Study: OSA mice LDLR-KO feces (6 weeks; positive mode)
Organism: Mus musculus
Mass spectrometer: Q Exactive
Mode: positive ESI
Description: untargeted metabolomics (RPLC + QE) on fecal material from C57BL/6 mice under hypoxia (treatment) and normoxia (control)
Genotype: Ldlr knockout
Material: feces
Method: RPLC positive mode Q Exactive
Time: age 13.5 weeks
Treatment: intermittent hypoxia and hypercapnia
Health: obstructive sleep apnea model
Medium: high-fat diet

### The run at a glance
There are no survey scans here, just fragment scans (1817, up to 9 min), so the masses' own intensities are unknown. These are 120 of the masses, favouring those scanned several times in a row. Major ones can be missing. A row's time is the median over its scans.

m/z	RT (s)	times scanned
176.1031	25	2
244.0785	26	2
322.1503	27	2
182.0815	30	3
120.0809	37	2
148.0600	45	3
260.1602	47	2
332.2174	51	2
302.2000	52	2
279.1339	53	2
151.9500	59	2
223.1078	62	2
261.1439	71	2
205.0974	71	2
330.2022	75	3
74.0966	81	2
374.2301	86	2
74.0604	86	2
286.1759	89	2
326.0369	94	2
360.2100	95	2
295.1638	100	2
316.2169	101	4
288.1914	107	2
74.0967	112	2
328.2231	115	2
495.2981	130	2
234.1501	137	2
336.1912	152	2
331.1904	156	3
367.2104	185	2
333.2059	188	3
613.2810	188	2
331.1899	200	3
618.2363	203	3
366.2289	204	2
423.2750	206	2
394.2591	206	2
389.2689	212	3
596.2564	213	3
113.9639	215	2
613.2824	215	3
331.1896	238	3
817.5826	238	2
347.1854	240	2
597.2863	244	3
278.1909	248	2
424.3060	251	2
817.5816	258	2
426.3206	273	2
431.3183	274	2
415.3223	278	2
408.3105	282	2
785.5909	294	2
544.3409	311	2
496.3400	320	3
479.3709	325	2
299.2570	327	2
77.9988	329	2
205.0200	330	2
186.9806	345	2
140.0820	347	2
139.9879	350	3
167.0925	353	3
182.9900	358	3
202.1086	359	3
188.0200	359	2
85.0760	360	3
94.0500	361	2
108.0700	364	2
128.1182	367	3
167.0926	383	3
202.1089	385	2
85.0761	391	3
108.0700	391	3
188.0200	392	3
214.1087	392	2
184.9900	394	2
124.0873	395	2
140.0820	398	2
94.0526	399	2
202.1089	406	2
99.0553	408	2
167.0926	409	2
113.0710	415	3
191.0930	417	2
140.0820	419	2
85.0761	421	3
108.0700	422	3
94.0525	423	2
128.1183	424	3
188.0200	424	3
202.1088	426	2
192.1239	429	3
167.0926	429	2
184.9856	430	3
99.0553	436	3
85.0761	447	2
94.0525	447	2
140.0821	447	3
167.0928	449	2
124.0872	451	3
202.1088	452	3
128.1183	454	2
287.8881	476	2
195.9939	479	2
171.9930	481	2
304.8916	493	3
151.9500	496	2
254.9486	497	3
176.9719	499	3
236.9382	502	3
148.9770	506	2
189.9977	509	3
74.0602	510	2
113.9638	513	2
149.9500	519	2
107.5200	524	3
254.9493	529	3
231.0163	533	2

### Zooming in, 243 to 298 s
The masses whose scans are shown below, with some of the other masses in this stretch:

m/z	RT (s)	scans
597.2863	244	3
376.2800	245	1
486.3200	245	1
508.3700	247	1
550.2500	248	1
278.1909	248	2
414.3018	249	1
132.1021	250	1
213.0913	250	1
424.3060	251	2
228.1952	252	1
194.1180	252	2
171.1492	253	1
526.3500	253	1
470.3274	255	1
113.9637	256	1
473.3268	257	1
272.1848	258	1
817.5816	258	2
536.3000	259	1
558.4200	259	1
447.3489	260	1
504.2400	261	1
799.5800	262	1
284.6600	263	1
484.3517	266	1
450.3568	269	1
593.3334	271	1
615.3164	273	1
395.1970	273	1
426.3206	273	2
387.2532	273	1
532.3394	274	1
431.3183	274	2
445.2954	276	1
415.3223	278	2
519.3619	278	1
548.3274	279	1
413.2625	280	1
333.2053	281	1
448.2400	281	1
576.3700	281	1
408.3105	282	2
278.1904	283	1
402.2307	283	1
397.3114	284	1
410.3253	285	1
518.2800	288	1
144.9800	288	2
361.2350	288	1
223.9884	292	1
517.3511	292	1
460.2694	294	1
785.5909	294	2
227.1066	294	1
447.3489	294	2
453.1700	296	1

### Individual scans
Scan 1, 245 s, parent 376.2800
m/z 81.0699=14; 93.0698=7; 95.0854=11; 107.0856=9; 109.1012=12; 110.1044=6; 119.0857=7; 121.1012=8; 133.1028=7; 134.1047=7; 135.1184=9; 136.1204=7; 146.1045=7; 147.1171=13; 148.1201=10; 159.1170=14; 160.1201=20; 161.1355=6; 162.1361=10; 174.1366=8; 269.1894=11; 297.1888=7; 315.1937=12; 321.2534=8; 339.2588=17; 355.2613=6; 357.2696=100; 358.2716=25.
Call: Fragments with one fitting formula: 159.1170 C12H15+, 147.1171 C11H15+, 121.1012 C9H13+, 119.0857 C9H11+, 109.1012 C8H13+, 107.0856 C8H11+, 95.0854 C7H11+, 93.0698 C7H9+, 81.0699 C6H9+.

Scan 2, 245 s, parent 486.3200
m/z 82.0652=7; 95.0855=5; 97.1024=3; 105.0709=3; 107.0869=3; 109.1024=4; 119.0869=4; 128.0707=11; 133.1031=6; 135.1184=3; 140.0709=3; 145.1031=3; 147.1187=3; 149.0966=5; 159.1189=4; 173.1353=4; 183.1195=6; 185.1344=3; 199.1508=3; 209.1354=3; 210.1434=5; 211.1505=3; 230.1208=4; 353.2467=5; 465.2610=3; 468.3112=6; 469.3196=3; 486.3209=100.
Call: Best ion formula, uncertain: C29H44NO5+. This scan alone may not settle the call.

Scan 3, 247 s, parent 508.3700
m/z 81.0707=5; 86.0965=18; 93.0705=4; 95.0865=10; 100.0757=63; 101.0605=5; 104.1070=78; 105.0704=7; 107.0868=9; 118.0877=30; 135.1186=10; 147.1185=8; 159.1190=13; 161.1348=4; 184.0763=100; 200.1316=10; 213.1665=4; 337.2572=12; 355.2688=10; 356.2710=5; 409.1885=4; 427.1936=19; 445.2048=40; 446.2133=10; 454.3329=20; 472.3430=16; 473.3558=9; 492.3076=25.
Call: Fragments with one fitting formula: 105.0704 C8H9+, 104.1070 C5H14NO+, 95.0865 C7H11+, 86.0965 C5H12N+.

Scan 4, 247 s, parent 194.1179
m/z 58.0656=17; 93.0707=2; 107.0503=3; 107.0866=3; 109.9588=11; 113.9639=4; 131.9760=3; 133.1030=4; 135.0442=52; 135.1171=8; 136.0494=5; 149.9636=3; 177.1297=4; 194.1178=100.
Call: Ion C11H16NO2+, likely [M+H]+ of C11H15NO2; structure open. This scan alone may not settle the call. (p = 0.75).
Peak formulas, by exact mass: m/z 58.0656 C3H8N+ loss of C8H8O2; m/z 93.0707 C7H9+ loss of C4H7NO2; m/z 135.0442 C8H7O2+ loss of C3H9N; m/z 135.1171 C10H15+ loss of CHNO2; m/z 194.1178 precursor

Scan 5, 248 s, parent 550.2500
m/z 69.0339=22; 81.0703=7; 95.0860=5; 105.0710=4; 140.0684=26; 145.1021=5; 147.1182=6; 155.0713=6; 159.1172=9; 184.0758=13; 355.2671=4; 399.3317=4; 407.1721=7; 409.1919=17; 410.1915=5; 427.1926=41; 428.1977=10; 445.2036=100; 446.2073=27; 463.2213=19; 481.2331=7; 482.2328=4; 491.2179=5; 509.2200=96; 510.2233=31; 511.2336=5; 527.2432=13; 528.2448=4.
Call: Fragments with one fitting formula: 159.1172 C12H15+, 155.0713 C8H11O3+, 145.1021 C11H13+, 81.0703 C6H9+, 69.0339 C4H5O+.

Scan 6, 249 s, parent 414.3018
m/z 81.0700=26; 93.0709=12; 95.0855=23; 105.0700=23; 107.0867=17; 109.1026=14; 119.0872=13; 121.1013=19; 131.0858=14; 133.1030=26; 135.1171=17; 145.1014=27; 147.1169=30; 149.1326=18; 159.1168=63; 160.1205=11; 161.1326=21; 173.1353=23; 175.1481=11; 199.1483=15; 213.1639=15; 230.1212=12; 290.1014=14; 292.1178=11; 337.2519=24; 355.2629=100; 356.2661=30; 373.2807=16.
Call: Tentatively Glycoursodeoxycholic acid, CC(CCC(=O)NCC(=O)O)C1CCC2C3C(O)CC4CC(O)CCC4(C)C3CCC12C or a related isomer (C26H43NO5, [M+H-2H2O]+). (p = 0.69). Class: Steroids and steroid derivatives.
Possible structures (probability): Glycoursodeoxycholic acid, CC(CCC(=O)NCC(=O)O)C1CCC2C3C(O)CC4CC(O)CCC4(C)C3CCC12C as [M+H-2H2O]+ (20%); Glycohyodeoxycholic acid, CC(CCC(=O)NCC(=O)O)C1CCC2C3CC(O)C4CC(O)CCC4(C)C3CCC12C as [M+H-2H2O]+ (8%); CC(CCC(=O)O)C1CCC2C3C(O)CC4CC(OC(=O)CN)CCC4(C)C3CCC12C as [M+H-2H2O]+ (7%); CC(CCC(=O)NCC(=O)O)C1CCC2C3CC=C4CC(O)CCC4(C)C3CCC12C as [M+H-H2O]+ (4%); not listed (61%)
Peak formulas, by exact mass: m/z 81.0700 C6H9+; m/z 93.0709 C7H9+; m/z 95.0855 C7H11+; m/z 105.0700 C8H9+; m/z 121.1013 C9H13+; m/z 131.0858 C10H11+; m/z 135.1171 C10H15+; m/z 145.1014 C11H13+; m/z 147.1169 C11H15+; m/z 149.1326 C11H17+; m/z 159.1168 C12H15+; m/z 161.1326 C12H17+; m/z 175.1481 C13H19+; m/z 199.1483 C15H19+; m/z 213.1639 C16H21+; m/z 337.2519 C24H33O+ loss of C2H7NO2; m/z 355.2629 C24H35O2+ loss of C2H5NO

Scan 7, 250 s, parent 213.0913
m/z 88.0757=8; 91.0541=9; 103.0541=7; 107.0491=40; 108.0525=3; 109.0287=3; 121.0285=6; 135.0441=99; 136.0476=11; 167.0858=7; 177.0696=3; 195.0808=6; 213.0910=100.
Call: Tentatively Pinosylvin, Oc1cc(O)cc(C=Cc2ccccc2)c1 (C14H12O2, [M+H]+). (p = 0.62).
Possible structures for C14H12O2 [M+H]+ (probability): Pinosylvin, Oc1cc(O)cc(C=Cc2ccccc2)c1 (62%); 2-phenyl-2,3-dihydro-1-benzofuran-4-ol, Oc1cccc2c1CC(c1ccccc1)O2 (4%); not listed (34%)
Peak formulas, by exact mass: m/z 91.0541 C7H7+ loss of C7H6O2; m/z 103.0541 C8H7+ loss of C6H6O2; m/z 107.0491 C7H7O+ loss of C7H6O; m/z 121.0285 C7H5O2+ loss of C7H8; m/z 135.0441 C8H7O2+ loss of C6H6; m/z 167.0858 C13H11+ loss of CH2O2; m/z 195.0808 C14H11O+ loss of H2O; m/z 213.0910 precursor

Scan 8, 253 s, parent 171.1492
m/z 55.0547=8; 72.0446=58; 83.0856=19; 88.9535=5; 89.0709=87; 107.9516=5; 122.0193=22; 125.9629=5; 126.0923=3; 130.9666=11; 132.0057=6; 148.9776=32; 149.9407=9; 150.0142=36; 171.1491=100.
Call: Tentatively 3-Cyclohexyl-1,1-dimethylurea, CN(C)C(=O)NC1CCCCC1 (C9H18N2O, [M+H]+). (p = 0.62).
Possible structures for C9H18N2O [M+H]+ (probability): 3-Cyclohexyl-1,1-dimethylurea, CN(C)C(=O)NC1CCCCC1 (62%); not listed (38%)
Peak formulas, by exact mass: m/z 55.0547 C4H7+ loss of C5H12N2O; m/z 72.0446 C3H6NO+ loss of C6H13N; m/z 83.0856 C6H11+ loss of C3H8N2O; m/z 89.0709 C3H9N2O+ loss of C6H10; m/z 171.1491 precursor

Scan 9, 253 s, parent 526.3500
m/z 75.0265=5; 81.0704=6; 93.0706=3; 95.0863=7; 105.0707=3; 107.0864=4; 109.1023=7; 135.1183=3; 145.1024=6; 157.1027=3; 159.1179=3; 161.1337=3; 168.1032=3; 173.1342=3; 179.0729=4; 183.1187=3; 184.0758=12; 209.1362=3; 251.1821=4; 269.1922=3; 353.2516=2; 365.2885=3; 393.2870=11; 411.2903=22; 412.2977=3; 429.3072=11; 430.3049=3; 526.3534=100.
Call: Fragments with one fitting formula: 159.1179 C12H15+, 107.0864 C8H11+, 105.0707 C8H9+, 95.0863 C7H11+, 93.0706 C7H9+, 81.0704 C6H9+.

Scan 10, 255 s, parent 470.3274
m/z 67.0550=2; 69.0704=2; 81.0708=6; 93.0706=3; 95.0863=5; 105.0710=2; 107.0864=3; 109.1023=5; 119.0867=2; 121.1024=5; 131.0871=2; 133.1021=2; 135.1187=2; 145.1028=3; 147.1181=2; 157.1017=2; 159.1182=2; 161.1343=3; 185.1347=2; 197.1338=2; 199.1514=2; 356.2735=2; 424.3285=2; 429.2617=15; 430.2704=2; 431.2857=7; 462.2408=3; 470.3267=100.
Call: Best ion formula, uncertain: C29H44NO4+. Another ion of the same compound would help confirm this.

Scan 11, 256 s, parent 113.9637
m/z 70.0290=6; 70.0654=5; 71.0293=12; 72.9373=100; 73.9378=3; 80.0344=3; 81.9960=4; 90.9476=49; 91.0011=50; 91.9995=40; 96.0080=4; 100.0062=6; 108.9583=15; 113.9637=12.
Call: Probably not a sample metabolite as such: iron adduct ion, FeC2H4NO+. (p = 0.97)

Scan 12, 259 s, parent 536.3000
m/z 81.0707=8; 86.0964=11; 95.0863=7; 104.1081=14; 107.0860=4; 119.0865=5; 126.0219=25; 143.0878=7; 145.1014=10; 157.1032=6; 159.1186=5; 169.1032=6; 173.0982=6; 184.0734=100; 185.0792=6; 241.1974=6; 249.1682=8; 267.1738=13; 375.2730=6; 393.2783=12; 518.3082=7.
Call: Fragments with one fitting formula: 145.1014 C11H13+, 119.0865 C9H11+, 104.1081 C5H14NO+, 95.0863 C7H11+, 86.0964 C5H12N+, 81.0707 C6H9+.

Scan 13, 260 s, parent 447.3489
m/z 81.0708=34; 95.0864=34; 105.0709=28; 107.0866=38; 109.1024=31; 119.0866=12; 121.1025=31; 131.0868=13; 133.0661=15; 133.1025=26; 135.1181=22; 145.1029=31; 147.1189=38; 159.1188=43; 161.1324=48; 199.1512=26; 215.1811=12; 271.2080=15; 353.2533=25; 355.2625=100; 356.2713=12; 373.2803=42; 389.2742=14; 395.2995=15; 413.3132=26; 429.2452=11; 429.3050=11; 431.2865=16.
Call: Best ion formula, uncertain: C28H47O4+. This scan alone may not settle the call. Some main peaks are unassigned, so the spectrum may be mixed.

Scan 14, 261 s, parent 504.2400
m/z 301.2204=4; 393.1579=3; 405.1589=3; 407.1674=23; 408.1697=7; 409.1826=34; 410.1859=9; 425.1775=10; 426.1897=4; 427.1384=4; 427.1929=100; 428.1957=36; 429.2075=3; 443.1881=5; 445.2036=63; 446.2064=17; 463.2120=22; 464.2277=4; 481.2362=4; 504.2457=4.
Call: Tentative formulas, best first: C30H34NO6+, score 0.10.

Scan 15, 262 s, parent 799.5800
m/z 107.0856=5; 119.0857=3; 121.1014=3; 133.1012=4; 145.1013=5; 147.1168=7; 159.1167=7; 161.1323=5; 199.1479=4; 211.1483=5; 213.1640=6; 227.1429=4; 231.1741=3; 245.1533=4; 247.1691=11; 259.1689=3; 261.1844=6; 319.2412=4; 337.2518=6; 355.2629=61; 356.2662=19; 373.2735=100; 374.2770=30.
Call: Fragments with one fitting formula: 161.1323 C12H17+, 159.1167 C12H15+, 147.1168 C11H15+, 107.0856 C8H11+.

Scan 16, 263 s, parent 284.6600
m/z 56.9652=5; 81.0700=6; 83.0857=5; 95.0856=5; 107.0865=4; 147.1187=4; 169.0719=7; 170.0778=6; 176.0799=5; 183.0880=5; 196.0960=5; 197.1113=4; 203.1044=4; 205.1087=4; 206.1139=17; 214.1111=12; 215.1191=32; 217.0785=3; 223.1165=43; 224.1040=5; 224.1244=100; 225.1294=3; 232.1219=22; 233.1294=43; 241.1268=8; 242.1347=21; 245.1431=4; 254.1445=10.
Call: Fragments with one fitting formula: 81.0700 C6H9+.

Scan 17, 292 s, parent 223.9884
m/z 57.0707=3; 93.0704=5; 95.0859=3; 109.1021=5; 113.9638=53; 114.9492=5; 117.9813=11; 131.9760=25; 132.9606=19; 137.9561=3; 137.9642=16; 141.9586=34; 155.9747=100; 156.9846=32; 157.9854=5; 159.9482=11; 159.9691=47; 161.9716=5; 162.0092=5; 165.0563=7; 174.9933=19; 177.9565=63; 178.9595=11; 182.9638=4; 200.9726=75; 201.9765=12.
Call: Likely inorganic or metal-containing ion. (p = 0.80)

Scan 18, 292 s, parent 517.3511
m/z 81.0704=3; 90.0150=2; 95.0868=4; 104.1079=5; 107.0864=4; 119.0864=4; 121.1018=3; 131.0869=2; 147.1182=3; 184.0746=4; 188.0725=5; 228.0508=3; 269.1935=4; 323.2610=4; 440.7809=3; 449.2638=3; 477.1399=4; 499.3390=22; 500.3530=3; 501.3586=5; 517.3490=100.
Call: Best ion formula, uncertain: C31H49O6+. This scan alone may not settle the call.

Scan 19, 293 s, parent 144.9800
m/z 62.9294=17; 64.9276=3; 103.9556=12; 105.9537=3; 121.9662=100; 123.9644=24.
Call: Likely inorganic or metal-containing ion. (p = 0.80)

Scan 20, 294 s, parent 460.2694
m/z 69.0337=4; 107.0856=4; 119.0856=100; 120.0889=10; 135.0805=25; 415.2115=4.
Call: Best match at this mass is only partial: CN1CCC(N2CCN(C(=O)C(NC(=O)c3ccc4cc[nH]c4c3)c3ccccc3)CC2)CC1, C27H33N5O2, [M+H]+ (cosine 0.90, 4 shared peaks). Fragments with one fitting formula: 119.0856 C9H11+.

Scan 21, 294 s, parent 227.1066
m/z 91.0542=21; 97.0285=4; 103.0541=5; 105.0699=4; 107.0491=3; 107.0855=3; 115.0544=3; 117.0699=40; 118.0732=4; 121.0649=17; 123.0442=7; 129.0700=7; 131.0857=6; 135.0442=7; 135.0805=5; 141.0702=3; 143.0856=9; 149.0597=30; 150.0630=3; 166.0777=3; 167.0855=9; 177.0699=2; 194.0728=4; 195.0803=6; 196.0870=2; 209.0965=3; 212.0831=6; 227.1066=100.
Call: Tentatively Pinosylvin methyl ether, COc1cc(O)cc(C=Cc2ccccc2)c1 (C15H14O2, [M+H]+). (p = 0.57).
Possible structures for C15H14O2 [M+H]+ (probability): Pinosylvin methyl ether, COc1cc(O)cc(C=Cc2ccccc2)c1 (57%); C=C1C(OC)=CC(=O)C1C=Cc1ccccc1 (4%); 5-methoxy-2-[(E)-2-phenylethenyl]phenol, COc1ccc(C=Cc2ccccc2)c(O)c1 (3%); not listed (36%)
Peak formulas, by exact mass: m/z 91.0542 C7H7+ loss of C8H8O2; m/z 97.0285 C5H5O2+ loss of C10H10; m/z 103.0541 C8H7+ loss of C7H8O2; m/z 105.0699 C8H9+ loss of C7H6O2; m/z 107.0491 C7H7O+ loss of C8H8O; m/z 107.0855 C8H11+ loss of C7H4O2; m/z 115.0544 C9H7+ loss of C6H8O2; m/z 117.0699 C9H9+ loss of C6H6O2; m/z 121.0649 C8H9O+ loss of C7H6O; m/z 123.0442 C7H7O2+ loss of C8H8; m/z 129.0700 C10H9+ loss of C5H6O2; m/z 131.0857 C10H11+ loss of C5H4O2; m/z 135.0442 C8H7O2+ loss of C7H8; m/z 135.0805 C9H11O+ loss of C6H4O; m/z 141.0702 C11H9+ loss of C4H6O2; m/z 143.0856 C11H11+ loss of C4H4O2; m/z 149.0597 C9H9O2+ loss of C6H6; m/z 167.0855 C13H11+ loss of C2H4O2; m/z 177.0699 C14H9+; m/z 194.0728 C14H10O+•; m/z 195.0803 C14H11O+ loss of CH4O; m/z 209.0965 C15H13O+ loss of H2O; m/z 212.0831 C14H12O2+•; m/z 227.1066 precursor

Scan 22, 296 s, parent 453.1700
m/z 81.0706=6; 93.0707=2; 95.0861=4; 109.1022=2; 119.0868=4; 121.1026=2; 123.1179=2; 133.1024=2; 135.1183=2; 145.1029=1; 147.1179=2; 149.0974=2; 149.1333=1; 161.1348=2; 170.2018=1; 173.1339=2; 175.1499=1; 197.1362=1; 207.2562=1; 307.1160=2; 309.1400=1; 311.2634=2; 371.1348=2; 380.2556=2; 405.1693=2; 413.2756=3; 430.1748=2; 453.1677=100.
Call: Fragments with one fitting formula: 149.1333 C11H17+, 147.1179 C11H15+, 123.1179 C9H15+, 109.1022 C8H13+, 95.0861 C7H11+, 93.0707 C7H9+, 81.0706 C6H9+.

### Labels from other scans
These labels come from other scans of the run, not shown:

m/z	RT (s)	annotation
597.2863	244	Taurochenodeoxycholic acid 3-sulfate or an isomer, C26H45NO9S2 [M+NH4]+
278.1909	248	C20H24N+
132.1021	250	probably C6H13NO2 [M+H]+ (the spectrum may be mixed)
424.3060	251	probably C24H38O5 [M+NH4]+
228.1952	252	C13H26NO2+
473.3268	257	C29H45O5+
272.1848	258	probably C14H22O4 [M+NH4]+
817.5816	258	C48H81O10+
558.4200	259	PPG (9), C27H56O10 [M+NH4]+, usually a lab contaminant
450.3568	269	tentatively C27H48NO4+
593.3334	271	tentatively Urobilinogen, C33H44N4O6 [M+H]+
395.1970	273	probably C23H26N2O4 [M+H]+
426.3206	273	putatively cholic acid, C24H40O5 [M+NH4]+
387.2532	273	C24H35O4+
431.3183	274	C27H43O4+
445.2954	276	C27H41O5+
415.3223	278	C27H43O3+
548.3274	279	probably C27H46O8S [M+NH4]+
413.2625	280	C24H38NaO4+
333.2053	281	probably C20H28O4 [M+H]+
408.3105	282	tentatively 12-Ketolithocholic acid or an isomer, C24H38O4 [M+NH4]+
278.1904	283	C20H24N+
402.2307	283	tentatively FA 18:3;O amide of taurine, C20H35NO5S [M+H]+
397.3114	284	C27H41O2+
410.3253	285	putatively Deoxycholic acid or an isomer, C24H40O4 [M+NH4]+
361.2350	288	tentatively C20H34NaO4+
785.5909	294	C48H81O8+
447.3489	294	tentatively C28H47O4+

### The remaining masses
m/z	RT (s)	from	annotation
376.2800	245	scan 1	unknown
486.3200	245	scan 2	tentatively C29H44NO5+
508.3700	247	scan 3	unknown
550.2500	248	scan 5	unknown
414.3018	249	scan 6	tentatively Glycoursodeoxycholic acid or an isomer, C26H43NO5 [M+H-2H2O]+
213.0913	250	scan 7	tentatively Pinosylvin, C14H12O2 [M+H]+
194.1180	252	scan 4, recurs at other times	probably C11H15NO2 [M+H]+ (perhaps background, or a peak's tail)
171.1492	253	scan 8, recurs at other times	tentatively 3-Cyclohexyl-1,1-dimethylurea, C9H18N2O [M+H]+ (perhaps background, or a peak's tail)
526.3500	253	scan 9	unknown
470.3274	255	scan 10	tentatively C29H44NO4+
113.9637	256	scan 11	probably an iron adduct ion
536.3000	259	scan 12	unknown
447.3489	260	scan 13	tentatively C28H47O4+ (the spectrum may be mixed)
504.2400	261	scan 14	unknown
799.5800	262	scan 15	unknown
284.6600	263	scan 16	unknown
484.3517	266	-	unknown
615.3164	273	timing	probably [M+Na]+ of the molecule that gives 593.3334 (tentatively Urobilinogen)
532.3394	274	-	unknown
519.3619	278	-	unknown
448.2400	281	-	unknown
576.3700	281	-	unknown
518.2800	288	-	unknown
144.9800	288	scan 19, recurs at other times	probably an inorganic or metal-containing ion (perhaps background, or a peak's tail)
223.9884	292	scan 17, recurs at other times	probably an inorganic or metal-containing ion (perhaps background, or a peak's tail)
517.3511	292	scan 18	tentatively C31H49O6+
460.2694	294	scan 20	unknown
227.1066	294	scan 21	tentatively Pinosylvin methyl ether, C15H14O2 [M+H]+
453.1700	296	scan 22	unknown

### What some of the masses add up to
- At 271 s, 2 masses probably come from one molecule, tentatively Urobilinogen (C33H44N4O6): 593.3334 [M+H]+ and 615.3164 [M+Na]+.